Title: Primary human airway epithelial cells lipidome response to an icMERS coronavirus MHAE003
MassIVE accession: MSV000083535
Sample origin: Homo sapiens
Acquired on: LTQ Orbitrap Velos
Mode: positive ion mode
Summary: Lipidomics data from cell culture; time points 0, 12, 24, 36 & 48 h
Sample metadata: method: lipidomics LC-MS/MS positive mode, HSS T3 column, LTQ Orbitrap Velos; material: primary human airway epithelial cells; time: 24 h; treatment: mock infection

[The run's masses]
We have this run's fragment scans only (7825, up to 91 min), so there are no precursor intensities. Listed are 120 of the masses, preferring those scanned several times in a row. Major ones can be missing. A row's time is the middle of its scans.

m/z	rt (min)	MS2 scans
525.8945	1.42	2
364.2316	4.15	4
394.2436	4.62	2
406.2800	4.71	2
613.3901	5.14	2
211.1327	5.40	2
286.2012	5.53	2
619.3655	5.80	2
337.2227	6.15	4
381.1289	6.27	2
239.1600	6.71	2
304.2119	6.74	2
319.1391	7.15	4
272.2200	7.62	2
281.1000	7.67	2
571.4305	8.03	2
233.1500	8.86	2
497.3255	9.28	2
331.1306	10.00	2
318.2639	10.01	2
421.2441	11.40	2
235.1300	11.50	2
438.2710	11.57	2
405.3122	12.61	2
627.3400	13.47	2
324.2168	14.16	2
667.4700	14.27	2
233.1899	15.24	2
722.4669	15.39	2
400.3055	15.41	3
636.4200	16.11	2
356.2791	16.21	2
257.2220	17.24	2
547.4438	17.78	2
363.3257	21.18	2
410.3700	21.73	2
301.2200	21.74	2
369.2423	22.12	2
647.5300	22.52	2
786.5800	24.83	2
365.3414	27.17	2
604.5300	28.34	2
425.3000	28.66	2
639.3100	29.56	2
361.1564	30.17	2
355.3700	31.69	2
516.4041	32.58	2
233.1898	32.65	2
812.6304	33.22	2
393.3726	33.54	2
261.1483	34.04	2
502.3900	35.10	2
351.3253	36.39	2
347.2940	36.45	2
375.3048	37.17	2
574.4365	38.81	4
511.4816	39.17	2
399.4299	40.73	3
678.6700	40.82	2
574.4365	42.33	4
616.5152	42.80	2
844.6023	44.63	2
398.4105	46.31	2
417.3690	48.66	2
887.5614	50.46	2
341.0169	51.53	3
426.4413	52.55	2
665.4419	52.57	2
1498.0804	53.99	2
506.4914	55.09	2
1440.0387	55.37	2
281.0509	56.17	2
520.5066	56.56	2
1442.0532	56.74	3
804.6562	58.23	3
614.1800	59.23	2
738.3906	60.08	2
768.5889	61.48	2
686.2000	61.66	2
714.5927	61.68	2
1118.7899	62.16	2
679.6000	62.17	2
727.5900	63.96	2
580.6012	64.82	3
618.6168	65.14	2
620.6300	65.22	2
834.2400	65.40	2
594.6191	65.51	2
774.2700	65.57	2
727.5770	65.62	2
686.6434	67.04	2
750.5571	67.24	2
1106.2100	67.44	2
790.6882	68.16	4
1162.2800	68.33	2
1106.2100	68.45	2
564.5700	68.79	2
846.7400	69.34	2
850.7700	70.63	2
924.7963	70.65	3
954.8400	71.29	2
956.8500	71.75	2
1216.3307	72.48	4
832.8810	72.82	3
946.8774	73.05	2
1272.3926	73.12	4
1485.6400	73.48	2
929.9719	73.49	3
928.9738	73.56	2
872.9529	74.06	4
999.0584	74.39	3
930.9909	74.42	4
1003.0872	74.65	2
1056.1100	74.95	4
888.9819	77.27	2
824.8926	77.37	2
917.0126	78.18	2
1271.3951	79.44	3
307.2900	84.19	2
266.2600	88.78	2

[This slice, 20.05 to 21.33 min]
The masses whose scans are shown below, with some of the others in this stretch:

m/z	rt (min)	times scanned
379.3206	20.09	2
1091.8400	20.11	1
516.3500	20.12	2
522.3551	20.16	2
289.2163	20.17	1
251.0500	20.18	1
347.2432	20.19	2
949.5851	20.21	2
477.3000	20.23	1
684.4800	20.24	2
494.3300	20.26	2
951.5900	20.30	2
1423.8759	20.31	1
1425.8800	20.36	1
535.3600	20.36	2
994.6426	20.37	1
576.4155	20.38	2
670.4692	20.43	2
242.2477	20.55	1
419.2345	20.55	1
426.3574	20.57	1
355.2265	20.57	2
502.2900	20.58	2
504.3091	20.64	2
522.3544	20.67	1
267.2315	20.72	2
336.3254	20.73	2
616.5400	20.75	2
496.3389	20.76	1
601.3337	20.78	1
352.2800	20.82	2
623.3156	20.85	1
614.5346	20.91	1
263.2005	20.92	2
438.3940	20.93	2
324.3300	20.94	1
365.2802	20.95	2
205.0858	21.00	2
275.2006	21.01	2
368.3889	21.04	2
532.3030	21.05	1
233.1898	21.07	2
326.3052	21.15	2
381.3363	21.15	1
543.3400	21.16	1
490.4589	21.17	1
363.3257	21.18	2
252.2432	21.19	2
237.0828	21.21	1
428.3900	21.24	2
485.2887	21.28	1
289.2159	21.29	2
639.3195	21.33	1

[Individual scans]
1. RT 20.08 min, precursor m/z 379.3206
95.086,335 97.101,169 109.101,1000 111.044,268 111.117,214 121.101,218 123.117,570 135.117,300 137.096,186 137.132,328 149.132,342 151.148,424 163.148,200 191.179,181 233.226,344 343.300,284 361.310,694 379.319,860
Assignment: Composition C24H43O3+; not identified further. (p = 0.98).
Fragment ions:
  379.319 C24H43O3+ (precursor)
  361.310 C24H41O2+
  343.300 C24H39O+
  233.226 C17H29+
  191.179 C14H23+
  163.148 C12H19+
  151.148 C11H19+
  149.132 C11H17+
  137.132 C10H17+
  137.096 C9H13O+
  135.117 C10H15+
  123.117 C9H15+
  121.101 C9H13+
  111.117 C8H15+
  111.044 C6H7O2+
  109.101 C8H13+
  97.101 C7H13+
  95.086 C7H11+

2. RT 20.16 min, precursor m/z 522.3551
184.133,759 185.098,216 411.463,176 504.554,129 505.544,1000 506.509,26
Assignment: Tentative composition C26H53NO7P+. Much of the strong signal is not assigned to this ion.

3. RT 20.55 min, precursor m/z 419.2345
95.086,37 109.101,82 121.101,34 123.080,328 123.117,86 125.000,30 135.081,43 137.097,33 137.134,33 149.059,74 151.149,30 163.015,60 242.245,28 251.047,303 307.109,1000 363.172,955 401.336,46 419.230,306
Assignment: Ion C24H36O4P+, likely [M+H]+ of C24H35O4P; structure open. (p = 0.93).
Fragment ions:
  419.230 C24H36O4P+ (precursor)
  363.172 C20H28O4P+
  307.109 C16H20O4P+
  251.047 C12H12O4P+
  163.015 C5H8O4P+
  135.081 C9H11O+
  123.117 C9H15+
  123.080 C8H11O+
  109.101 C8H13+

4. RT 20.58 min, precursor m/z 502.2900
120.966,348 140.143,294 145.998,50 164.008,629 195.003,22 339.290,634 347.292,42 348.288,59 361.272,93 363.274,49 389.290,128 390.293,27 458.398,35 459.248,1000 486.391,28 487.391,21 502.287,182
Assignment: Tentative: LPE 18:1 (C23H46NO7P, [M+Na]+). (lysophosphatidylethanolamine).
Fragment ions:
  502.287 C23H46NNaO7P+ (precursor)
  459.248 C21H41NaO7P+
  361.272 C21H38NaO3+
  339.290 C21H39O3+
  195.003 C3H9NaO6P+
  164.008 C2H8NNaO4P+
  145.998 C2H6NNaO3P+

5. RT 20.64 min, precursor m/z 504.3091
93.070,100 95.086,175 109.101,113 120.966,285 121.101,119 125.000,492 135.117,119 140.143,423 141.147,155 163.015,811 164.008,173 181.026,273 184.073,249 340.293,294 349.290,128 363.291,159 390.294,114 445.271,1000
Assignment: Tentative composition C25H47NO7P+. (p = 0.87). Likely class: Glycerophospholipids. A better scan would help confirm this.
Fragment ions:
  445.271 C23H42O6P+
  363.291 C23H39O3+
  184.073 C5H15NO4P+
  181.026 C5H10O5P+
  163.015 C5H8O4P+
  140.143 C9H18N+
  135.117 C10H15+
  125.000 C2H6O4P+
  121.101 C9H13+
  109.101 C8H13+
  95.086 C7H11+
  93.070 C7H9+

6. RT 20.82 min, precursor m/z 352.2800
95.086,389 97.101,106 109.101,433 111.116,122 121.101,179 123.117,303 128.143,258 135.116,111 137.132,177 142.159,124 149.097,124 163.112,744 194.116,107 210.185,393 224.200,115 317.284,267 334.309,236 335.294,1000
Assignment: Fragments with one fitting formula: 149.097 C10H13O+, 142.159 C9H20N+, 137.132 C10H17+, 135.116 C10H15+, 128.143 C8H18N+, 123.117 C9H15+, 121.101 C9H13+, 111.116 C8H15+, 109.101 C8H13+, 97.101 C7H13+, 95.086 C7H11+. No confident formula. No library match.

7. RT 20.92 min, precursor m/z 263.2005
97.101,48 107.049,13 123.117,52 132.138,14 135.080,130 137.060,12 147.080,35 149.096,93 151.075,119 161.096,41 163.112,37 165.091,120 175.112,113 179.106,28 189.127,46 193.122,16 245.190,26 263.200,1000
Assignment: Composition C17H27O2+; not identified further. (p = 0.99).
Fragment ions:
  263.200 C17H27O2+ (precursor)
  245.190 C17H25O+
  193.122 C12H17O2+
  189.127 C13H17O+
  179.106 C11H15O2+
  175.112 C12H15O+
  165.091 C10H13O2+
  163.112 C11H15O+
  161.096 C11H13O+
  151.075 C9H11O2+
  149.096 C10H13O+
  147.080 C10H11O+
  137.060 C8H9O2+
  135.080 C9H11O+
  123.117 C9H15+
  107.049 C7H7O+
  97.101 C7H13+

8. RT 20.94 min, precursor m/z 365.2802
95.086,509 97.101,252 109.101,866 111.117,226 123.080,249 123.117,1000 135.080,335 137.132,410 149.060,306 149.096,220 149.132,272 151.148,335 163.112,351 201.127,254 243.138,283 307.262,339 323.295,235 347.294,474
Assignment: Fragments with one fitting formula: 151.148 C11H19+, 149.132 C11H17+, 137.132 C10H17+, 123.117 C9H15+, 111.117 C8H15+, 109.101 C8H13+, 97.101 C7H13+, 95.086 C7H11+. No confident formula. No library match.

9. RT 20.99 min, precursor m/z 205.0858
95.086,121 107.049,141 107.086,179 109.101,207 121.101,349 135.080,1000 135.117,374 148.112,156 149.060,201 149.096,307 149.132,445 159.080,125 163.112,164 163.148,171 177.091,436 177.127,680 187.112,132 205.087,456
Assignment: Tentative composition C12H13O3+. (p = 0.62).
Possible structures for C12H14O4 [M+H-H2O]+ (probability):
  17% 4-(4-ethoxyphenyl)-4-oxobutanoic acid, CCOc1ccc(C(=O)CCC(=O)O)cc1
  83% something else
Fragment ions:
  205.087 C12H13O3+ (precursor)
  177.091 C11H13O2+
  159.080 C11H11O+
  149.096 C10H13O+
  149.060 C9H9O2+
  135.080 C9H11O+
  121.101 C9H13+
  107.086 C8H11+
  107.049 C7H7O+

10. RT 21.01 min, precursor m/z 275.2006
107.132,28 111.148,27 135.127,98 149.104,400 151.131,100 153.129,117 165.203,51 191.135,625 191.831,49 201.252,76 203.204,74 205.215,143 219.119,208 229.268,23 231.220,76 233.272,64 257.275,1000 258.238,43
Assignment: Composition C18H27O2+; not identified further. A better scan would help confirm this. Much of the strong signal is not assigned to this ion.

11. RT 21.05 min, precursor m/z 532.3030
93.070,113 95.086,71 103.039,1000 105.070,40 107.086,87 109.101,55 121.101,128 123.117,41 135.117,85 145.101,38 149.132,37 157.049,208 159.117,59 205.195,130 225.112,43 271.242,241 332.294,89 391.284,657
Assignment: Tentative composition C26H47NO8P+. (p = 0.83). Likely class: Glycerophospholipids.
Fragment ions:
  391.284 C24H39O4+
  332.294 C22H38NO+
  271.242 C20H31+
  225.112 C12H17O4+
  205.195 C15H25+
  159.117 C12H15+
  157.049 C7H9O4+
  135.117 C10H15+
  123.117 C9H15+
  121.101 C9H13+
  109.101 C8H13+
  107.086 C8H11+
  103.039 C4H7O3+
  95.086 C7H11+
  93.070 C7H9+

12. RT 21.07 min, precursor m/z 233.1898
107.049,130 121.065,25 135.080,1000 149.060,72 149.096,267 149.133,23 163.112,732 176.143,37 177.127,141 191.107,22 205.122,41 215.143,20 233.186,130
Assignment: Composition C16H25O+; not identified further. (p = 1.00).
Possible structures for C16H24O [M+H]+ (probability):
  6% 6-ethoxy-1,1,4,4-tetramethyl-2,3-dihydronaphthalene, CCOc1ccc2c(c1)C(C)(C)CCC2(C)C
  5% 3-ethyl-5,5,8,8-tetramethyl-6,7-dihydronaphthalen-2-ol, CCc1cc2c(cc1O)C(C)(C)CCC2(C)C
  89% something else
Fragment ions:
  177.127 C12H17O+
  163.112 C11H15O+
  149.096 C10H13O+
  135.080 C9H11O+
  107.049 C7H7O+

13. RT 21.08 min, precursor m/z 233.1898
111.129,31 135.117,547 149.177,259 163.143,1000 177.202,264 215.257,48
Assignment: Ion C16H25O+, likely [M+H]+ of C16H24O; structure open. Much of the strong signal is not assigned to this ion.

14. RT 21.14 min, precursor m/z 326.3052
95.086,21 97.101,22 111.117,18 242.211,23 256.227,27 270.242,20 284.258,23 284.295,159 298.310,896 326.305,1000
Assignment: Composition C20H40NO2+; not identified further. (p = 1.00).
Fragment ions:
  326.305 C20H40NO2+ (precursor)
  298.310 C19H40NO+
  284.295 C18H38NO+

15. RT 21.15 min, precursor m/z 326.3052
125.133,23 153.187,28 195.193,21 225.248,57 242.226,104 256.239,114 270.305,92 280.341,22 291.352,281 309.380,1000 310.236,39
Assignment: Composition C20H40NO2+; not identified further. Much of the strong signal is not assigned to this ion.

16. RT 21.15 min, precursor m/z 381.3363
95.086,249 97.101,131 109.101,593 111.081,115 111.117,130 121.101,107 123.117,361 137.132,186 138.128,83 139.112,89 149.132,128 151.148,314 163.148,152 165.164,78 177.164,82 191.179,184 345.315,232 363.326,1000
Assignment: Level 3: related to FA 22:1, with +C2H2O (+42.0106 Da). (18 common, 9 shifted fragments) Ion C24H45O3+, neutral C24H44O3. The formula is firmer than the structure.
Fragment ions:
  363.326 C24H43O2+
  345.315 C24H41O+
  191.179 C14H23+
  177.164 C13H21+
  165.164 C12H21+
  163.148 C12H19+
  151.148 C11H19+
  149.132 C11H17+
  139.112 C9H15O+
  137.132 C10H17+
  123.117 C9H15+
  121.101 C9H13+
  111.117 C8H15+
  111.081 C7H11O+
  109.101 C8H13+
  97.101 C7H13+
  95.086 C7H11+

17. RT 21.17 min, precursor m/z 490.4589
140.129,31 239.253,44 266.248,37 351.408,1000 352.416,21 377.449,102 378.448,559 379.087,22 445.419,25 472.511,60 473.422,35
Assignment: Tentative composition C28H56N7+. A better scan would help confirm this. Much of the strong signal is not assigned to this ion.

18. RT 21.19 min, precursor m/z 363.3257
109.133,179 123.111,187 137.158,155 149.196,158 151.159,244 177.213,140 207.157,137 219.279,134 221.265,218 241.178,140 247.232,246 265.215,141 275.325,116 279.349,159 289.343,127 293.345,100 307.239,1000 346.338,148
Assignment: Tentative composition C24H43O2+. A better scan would help confirm this. Much of the strong signal is not assigned to this ion.

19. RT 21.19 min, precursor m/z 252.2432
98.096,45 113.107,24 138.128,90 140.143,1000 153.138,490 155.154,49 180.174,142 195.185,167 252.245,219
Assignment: Ion C15H30N3+, likely [M+H]+ of C15H29N3; structure open. (p = 0.98).
Fragment ions:
  252.245 C15H30N3+ (precursor)
  195.185 C12H23N2+
  180.174 C12H22N+
  155.154 C9H19N2+
  153.138 C9H17N2+
  140.143 C9H18N+
  138.128 C9H16N+
  98.096 C6H12N+

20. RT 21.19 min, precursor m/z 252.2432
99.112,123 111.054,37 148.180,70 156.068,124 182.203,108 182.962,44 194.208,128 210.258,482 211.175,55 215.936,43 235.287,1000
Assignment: Composition C15H30N3+; not identified further. A better scan would help confirm this. Much of the strong signal is not assigned to this ion.

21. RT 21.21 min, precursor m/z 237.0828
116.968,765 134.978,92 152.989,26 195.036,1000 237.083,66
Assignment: Reads as inorganic or metal-containing ion. (p = 0.93)

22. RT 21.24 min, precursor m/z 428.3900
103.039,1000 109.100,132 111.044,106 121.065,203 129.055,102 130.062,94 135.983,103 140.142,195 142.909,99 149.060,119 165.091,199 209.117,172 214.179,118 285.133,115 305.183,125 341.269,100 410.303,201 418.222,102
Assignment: Fragments with one fitting formula: 140.142 C9H18N+, 103.039 C4H7O3+. No confident formula. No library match.

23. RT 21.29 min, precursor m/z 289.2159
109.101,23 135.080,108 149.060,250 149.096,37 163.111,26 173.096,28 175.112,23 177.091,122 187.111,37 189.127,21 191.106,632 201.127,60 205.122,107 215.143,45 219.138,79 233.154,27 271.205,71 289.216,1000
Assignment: Composition C19H29O2+; not identified further. (p = 0.96).
Fragment ions:
  289.216 C19H29O2+ (precursor)
  271.205 C19H27O+
  233.154 C15H21O2+
  219.138 C14H19O2+
  215.143 C15H19O+
  205.122 C13H17O2+
  201.127 C14H17O+
  191.106 C12H15O2+
  187.111 C13H15O+
  177.091 C11H13O2+
  173.096 C12H13O+
  163.111 C11H15O+
  149.096 C10H13O+
  149.060 C9H9O2+
  135.080 C9H11O+

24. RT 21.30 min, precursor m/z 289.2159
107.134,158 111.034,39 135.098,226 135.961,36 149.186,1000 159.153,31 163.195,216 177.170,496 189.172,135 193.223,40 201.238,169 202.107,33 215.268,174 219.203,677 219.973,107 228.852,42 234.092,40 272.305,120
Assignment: Composition C19H29O2+; not identified further. A better scan would help confirm this. Much of the strong signal is not assigned to this ion.

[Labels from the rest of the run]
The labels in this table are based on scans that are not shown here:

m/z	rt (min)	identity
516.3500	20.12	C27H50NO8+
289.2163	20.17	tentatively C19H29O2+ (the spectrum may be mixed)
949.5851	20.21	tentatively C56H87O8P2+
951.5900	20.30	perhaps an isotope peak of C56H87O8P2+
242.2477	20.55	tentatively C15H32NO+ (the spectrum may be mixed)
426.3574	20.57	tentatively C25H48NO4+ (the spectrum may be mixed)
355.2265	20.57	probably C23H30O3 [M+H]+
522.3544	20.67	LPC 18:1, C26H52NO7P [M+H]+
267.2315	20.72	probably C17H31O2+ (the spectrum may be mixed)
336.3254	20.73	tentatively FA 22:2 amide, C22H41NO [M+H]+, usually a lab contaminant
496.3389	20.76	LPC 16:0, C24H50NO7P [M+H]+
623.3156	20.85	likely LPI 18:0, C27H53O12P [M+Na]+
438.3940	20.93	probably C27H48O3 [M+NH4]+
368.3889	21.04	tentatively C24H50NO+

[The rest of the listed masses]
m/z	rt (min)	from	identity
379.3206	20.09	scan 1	C24H43O3+
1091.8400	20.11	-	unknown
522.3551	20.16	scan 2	tentatively C26H53NO7P+ (the spectrum may be mixed)
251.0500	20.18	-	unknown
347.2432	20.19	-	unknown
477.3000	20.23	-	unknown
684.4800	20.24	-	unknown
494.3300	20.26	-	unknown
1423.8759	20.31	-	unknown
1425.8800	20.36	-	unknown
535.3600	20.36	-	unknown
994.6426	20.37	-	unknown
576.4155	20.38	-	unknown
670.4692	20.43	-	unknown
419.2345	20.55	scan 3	probably C24H35O4P [M+H]+
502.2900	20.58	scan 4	tentatively LPE 18:1 or an isomer, C23H46NO7P [M+Na]+
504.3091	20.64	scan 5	tentatively C25H47NO7P+
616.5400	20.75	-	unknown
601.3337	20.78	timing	probably [M+H]+ of the molecule that gives 623.3156 (likely LPI 18:0)
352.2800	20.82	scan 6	unknown
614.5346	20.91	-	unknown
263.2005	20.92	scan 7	C17H27O2+
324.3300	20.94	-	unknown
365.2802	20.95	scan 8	unknown
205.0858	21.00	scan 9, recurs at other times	tentatively C12H13O3+ (perhaps background, or a peak's tail)
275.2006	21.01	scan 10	probably C18H27O2+ (the spectrum may be mixed)
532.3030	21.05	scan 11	tentatively C26H47NO8P+
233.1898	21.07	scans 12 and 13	probably C16H24O [M+H]+ (the spectrum may be mixed)
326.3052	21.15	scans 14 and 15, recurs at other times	C20H40NO2+ (perhaps background, or a peak's tail)
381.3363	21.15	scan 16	C24H45O3+
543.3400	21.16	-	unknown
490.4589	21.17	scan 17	tentatively C28H56N7+ (the spectrum may be mixed)
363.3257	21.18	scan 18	tentatively C24H43O2+ (the spectrum may be mixed)
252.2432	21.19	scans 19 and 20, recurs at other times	probably C15H29N3 [M+H]+ (perhaps background, or a peak's tail)
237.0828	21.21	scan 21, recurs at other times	probably an inorganic or metal-containing ion (perhaps background, or a peak's tail)
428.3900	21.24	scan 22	unknown
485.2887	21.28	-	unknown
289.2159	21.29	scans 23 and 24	C19H29O2+
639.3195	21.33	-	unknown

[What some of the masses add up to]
- At 20.85 min, 2 masses probably come from one molecule, likely LPI 18:0 (C27H53O12P): 623.3156 [M+Na]+ and 601.3337 [M+H]+.